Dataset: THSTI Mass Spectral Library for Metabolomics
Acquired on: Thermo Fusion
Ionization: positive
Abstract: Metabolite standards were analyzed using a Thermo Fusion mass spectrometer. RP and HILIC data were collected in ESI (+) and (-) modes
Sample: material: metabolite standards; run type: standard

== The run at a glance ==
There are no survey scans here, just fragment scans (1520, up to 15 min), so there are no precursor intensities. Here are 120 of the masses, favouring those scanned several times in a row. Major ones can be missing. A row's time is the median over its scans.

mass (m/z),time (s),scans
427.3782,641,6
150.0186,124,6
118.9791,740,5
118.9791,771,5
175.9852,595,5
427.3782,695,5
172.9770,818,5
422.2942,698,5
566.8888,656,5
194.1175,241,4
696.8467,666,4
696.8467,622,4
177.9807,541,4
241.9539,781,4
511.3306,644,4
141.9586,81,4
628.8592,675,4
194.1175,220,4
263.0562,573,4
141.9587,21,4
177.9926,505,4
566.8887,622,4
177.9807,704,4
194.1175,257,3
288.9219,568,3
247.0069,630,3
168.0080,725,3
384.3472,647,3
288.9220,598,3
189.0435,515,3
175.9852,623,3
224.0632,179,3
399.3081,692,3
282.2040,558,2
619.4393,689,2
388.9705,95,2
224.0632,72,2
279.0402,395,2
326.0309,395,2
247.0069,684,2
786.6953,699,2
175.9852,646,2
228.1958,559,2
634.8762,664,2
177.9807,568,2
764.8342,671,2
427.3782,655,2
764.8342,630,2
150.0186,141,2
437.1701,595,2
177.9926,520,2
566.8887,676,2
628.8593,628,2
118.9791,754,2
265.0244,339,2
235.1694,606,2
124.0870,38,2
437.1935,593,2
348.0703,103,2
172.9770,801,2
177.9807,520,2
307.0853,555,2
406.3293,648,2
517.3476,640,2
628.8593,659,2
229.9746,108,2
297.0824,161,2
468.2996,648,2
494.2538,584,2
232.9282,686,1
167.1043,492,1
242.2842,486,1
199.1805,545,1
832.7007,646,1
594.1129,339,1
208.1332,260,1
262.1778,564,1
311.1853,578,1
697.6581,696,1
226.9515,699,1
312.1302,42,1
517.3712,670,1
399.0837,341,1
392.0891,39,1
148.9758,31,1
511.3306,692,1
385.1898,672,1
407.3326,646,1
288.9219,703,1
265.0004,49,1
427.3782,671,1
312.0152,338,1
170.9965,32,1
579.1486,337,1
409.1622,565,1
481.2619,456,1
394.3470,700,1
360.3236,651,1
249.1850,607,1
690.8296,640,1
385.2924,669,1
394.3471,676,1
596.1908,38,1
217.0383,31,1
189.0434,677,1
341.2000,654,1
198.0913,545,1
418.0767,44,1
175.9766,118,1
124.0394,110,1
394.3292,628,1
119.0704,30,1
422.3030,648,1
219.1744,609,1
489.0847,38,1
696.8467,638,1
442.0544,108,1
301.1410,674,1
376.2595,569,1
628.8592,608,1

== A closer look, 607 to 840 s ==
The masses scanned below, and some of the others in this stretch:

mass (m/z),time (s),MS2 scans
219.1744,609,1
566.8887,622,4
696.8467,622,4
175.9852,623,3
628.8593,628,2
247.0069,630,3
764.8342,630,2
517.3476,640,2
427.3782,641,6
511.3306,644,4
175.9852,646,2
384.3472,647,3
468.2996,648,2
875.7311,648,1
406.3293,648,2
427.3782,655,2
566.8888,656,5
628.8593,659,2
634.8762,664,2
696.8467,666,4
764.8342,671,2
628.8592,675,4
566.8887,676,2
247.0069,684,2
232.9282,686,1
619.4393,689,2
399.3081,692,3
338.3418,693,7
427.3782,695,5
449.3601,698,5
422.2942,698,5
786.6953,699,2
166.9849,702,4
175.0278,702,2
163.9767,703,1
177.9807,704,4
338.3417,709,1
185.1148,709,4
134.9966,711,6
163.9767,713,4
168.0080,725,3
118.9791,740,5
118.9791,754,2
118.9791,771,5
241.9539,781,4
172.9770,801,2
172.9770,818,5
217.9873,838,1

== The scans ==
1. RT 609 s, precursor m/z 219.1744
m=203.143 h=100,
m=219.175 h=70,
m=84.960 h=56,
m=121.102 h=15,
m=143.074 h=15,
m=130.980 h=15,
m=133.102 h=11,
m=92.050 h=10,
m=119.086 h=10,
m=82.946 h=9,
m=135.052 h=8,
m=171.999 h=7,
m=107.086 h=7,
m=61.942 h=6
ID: Ion formula C15H23O+; adduct and structure open. Confidence 0.95.
Peaks:
  107.086 C8H11+
  119.086 C9H11+
  121.102 C9H13+
  133.102 C10H13+
  203.143 C14H19O+
  219.175 C15H23O+ (precursor)

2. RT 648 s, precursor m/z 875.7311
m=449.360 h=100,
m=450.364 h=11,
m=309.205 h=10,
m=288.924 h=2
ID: Ion formula C52H100NaO8+; adduct and structure open. Confidence 0.97.
Peaks:
  309.205 C16H30NaO4+
  449.360 C26H50NaO4+

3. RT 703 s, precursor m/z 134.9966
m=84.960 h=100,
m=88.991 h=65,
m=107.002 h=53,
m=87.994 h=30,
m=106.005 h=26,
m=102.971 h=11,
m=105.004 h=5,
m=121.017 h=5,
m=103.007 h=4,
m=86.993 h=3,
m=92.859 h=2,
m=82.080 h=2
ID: Reads as calcium adduct ion (CaC2H7O4+). Confidence 0.92.

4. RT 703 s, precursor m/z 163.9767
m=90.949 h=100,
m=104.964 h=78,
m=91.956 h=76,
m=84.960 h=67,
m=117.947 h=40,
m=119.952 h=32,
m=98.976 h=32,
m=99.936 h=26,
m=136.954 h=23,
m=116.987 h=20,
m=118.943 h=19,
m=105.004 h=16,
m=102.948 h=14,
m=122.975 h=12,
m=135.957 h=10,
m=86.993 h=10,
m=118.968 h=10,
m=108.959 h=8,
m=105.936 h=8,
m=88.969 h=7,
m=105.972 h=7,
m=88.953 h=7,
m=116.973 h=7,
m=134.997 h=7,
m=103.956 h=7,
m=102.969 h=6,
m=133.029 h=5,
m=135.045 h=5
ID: Likely inorganic or metal-containing ion. Confidence 0.80.

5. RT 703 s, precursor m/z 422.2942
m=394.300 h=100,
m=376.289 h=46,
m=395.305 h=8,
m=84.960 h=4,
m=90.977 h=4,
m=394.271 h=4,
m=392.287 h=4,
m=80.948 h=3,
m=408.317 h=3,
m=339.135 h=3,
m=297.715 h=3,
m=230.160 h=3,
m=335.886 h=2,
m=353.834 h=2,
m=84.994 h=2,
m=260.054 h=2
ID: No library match. Tentative formulas, best first: C21H44NO5S+ 0.26. Precursor loses CO to 394.300, CH2O2 to 376.289.

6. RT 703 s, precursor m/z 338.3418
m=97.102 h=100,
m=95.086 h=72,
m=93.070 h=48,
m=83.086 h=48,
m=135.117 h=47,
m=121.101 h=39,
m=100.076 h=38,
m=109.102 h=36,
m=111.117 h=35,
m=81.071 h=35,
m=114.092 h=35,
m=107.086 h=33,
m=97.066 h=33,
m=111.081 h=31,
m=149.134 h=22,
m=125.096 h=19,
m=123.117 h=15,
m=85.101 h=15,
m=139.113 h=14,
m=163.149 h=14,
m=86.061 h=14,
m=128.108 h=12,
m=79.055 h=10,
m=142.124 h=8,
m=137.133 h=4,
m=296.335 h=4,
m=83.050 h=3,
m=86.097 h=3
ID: Likely formula C22H43NO ([M+H]+, ion C22H44NO+). Confidence 0.96. Likely class: Fatty Acyls.
Peaks:
  79.055 C6H7+
  81.071 C6H9+
  83.086 C6H11+
  85.101 C6H13+
  86.061 C4H8NO+
  93.070 C7H9+
  95.086 C7H11+
  97.066 C6H9O+
  97.102 C7H13+
  100.076 C5H10NO+
  107.086 C8H11+
  109.102 C8H13+
  111.081 C7H11O+
  111.117 C8H15+
  114.092 C6H12NO+
  121.101 C9H13+
  123.117 C9H15+
  125.096 C8H13O+
  128.108 C7H14NO+
  135.117 C10H15+
  139.113 C9H15O+
  142.124 C8H16NO+
  149.134 C11H17+
  163.149 C12H19+

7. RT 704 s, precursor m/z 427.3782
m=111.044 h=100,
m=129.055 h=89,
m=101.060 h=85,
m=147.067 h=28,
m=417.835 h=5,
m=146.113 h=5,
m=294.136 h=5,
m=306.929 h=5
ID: Likely formula C26H50O4 ([M+H]+, ion C26H51O4+). Confidence 0.99. Likely class: Fatty Acyls.
Peaks:
  101.060 C5H9O2+
  111.044 C6H7O2+
  129.055 C6H9O3+
  147.067 C6H11O4+
Ranked candidates for C26H50O4 [M+H]+:
  bis(8-methylnonyl) hexanedioate, CC(C)CCCCCCCOC(=O)CCCCC(=O)OCCCCCCCC(C)C, p=0.21
  didecyl hexanedioate, CCCCCCCCCCOC(=O)CCCCC(=O)OCCCCCCCCCC, p=0.08
  bis(5-methyl-2-propan-2-ylhexyl) hexanedioate, CC(C)CCC(COC(=O)CCCCC(=O)OCC(CCC(C)C)C(C)C)C(C)C, p=0.03
  something else, p=0.68

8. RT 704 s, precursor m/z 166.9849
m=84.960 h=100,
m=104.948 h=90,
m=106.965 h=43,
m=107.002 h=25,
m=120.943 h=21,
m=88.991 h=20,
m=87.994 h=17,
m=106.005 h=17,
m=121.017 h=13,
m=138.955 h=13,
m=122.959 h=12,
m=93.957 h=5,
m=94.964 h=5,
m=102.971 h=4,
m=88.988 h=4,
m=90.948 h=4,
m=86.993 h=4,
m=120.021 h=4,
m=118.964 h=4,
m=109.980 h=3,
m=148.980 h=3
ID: Likely inorganic or metal-containing ion. Confidence 0.80.

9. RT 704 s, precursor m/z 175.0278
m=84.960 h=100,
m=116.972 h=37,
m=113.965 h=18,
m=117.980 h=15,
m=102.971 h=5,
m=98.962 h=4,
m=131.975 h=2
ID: Likely inorganic or metal-containing ion. Confidence 0.80.

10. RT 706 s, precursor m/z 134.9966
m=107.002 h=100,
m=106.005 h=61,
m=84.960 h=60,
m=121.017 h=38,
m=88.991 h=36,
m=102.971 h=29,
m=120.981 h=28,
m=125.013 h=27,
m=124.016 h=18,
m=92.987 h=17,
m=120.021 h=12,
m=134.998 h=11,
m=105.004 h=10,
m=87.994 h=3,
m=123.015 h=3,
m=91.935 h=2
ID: Reads as calcium adduct ion (CaC2H7O4+). Confidence 0.91.

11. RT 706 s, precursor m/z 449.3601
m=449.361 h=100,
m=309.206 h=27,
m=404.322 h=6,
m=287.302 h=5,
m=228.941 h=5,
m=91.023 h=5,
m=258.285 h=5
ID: Ion formula C26H50NaO4+; adduct and structure open. A better scan would help confirm this.

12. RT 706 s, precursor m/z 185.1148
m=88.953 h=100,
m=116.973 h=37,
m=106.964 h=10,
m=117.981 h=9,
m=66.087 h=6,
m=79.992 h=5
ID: Likely inorganic or metal-containing ion. Confidence 0.80.

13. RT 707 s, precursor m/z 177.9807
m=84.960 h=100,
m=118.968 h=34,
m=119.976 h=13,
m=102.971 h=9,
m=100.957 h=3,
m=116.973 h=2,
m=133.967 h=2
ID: Likely inorganic or metal-containing ion. Confidence 0.80.

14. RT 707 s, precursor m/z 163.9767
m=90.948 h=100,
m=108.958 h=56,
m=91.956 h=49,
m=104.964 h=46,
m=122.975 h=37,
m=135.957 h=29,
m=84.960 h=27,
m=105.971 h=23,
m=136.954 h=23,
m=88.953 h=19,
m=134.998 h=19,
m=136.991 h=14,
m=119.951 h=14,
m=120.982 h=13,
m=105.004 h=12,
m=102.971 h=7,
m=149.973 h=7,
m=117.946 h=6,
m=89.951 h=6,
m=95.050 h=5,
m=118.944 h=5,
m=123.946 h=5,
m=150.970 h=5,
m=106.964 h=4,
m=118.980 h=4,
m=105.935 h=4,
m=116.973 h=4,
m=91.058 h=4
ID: Likely inorganic or metal-containing ion. Confidence 0.80.

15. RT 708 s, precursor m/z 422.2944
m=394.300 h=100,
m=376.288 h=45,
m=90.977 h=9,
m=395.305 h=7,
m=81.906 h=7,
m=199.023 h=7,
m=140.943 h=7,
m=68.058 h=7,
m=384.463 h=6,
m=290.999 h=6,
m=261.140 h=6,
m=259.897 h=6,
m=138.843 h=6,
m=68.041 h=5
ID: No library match. Tentative formulas, best first: C21H44NO5S+ 0.15. Precursor loses CO to 394.300.

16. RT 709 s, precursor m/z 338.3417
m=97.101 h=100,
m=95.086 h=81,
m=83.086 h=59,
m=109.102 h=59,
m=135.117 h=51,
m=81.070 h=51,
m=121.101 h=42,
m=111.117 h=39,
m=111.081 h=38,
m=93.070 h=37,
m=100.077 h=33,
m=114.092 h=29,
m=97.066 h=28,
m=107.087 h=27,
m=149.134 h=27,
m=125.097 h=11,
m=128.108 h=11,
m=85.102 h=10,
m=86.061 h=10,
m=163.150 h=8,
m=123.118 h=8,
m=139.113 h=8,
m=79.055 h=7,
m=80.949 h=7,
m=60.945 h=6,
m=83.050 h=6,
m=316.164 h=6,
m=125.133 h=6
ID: Tentatively the lipid FA 22:1 amide (C22H43NO, [M+H]+). Confidence 0.52.
Peaks:
  79.055 C6H7+
  81.070 C6H9+
  83.050 C5H7O+
  83.086 C6H11+
  85.102 C6H13+
  86.061 C4H8NO+
  93.070 C7H9+
  95.086 C7H11+
  97.066 C6H9O+
  97.101 C7H13+
  100.077 C5H10NO+
  107.087 C8H11+
  109.102 C8H13+
  111.081 C7H11O+
  111.117 C8H15+
  114.092 C6H12NO+
  121.101 C9H13+
  123.118 C9H15+
  125.097 C8H13O+
  125.133 C9H17+
  128.108 C7H14NO+
  135.117 C10H15+
  139.113 C9H15O+
  149.134 C11H17+

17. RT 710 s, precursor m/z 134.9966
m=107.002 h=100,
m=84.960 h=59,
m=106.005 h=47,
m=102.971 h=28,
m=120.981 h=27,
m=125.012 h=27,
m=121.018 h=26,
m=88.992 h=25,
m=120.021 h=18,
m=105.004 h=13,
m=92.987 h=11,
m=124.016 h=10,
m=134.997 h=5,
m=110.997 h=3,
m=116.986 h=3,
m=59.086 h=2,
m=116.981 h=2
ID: Reads as calcium adduct ion (CaC2H7O4+). Confidence 0.91.

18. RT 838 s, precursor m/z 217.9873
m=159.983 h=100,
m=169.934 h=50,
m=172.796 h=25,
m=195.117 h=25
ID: Likely inorganic or metal-containing ion. Confidence 0.65.

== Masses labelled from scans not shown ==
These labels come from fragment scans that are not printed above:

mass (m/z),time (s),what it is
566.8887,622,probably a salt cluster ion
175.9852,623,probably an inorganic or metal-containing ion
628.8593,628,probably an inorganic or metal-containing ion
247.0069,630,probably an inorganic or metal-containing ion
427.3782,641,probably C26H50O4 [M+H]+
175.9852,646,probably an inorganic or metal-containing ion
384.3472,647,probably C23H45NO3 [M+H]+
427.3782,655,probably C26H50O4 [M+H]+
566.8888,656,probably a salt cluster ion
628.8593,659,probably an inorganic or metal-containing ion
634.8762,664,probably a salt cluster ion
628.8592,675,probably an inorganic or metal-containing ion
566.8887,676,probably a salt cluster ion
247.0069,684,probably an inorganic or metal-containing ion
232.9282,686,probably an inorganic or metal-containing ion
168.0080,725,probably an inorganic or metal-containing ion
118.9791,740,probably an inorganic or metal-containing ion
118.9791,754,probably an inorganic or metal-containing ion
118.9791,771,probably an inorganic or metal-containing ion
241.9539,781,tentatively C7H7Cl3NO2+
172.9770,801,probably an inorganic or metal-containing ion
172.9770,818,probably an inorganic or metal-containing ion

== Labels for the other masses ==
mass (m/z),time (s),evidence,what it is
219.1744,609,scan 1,C15H23O+
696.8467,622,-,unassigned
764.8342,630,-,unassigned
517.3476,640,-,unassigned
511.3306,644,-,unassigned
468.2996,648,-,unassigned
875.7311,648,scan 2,C52H100NaO8+
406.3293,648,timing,probably [M+Na]+ of the molecule that gives 384.3472 (C23H45NO3)
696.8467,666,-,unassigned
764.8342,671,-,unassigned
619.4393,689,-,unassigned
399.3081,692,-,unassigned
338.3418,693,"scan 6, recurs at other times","probably C22H43NO [M+H]+ (perhaps background, or a peak's tail)"
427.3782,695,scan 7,probably C26H50O4 [M+H]+
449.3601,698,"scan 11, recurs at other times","probably C26H50NaO4+ (perhaps background, or a peak's tail)"
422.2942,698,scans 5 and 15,unassigned
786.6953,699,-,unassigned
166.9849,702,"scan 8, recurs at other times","probably an inorganic or metal-containing ion (perhaps background, or a peak's tail)"
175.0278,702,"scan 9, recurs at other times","probably an inorganic or metal-containing ion (perhaps background, or a peak's tail)"
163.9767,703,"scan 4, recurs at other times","probably an inorganic or metal-containing ion (perhaps background, or a peak's tail)"
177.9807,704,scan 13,probably an inorganic or metal-containing ion
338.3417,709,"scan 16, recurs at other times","tentatively FA 22:1 amide, C22H43NO [M+H]+, usually a lab contaminant (perhaps background, or a peak's tail)"
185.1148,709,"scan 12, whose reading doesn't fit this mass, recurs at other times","unassigned (perhaps background, or a peak's tail)"
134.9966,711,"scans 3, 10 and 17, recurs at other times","probably a calcium adduct ion (perhaps background, or a peak's tail)"
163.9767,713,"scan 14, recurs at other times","probably an inorganic or metal-containing ion (perhaps background, or a peak's tail)"
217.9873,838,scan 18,probably an inorganic or metal-containing ion

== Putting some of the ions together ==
- At 647 s, 2 masses probably come from one molecule, C23H45NO3: 384.3472 [M+H]+ and 406.3293 [M+Na]+.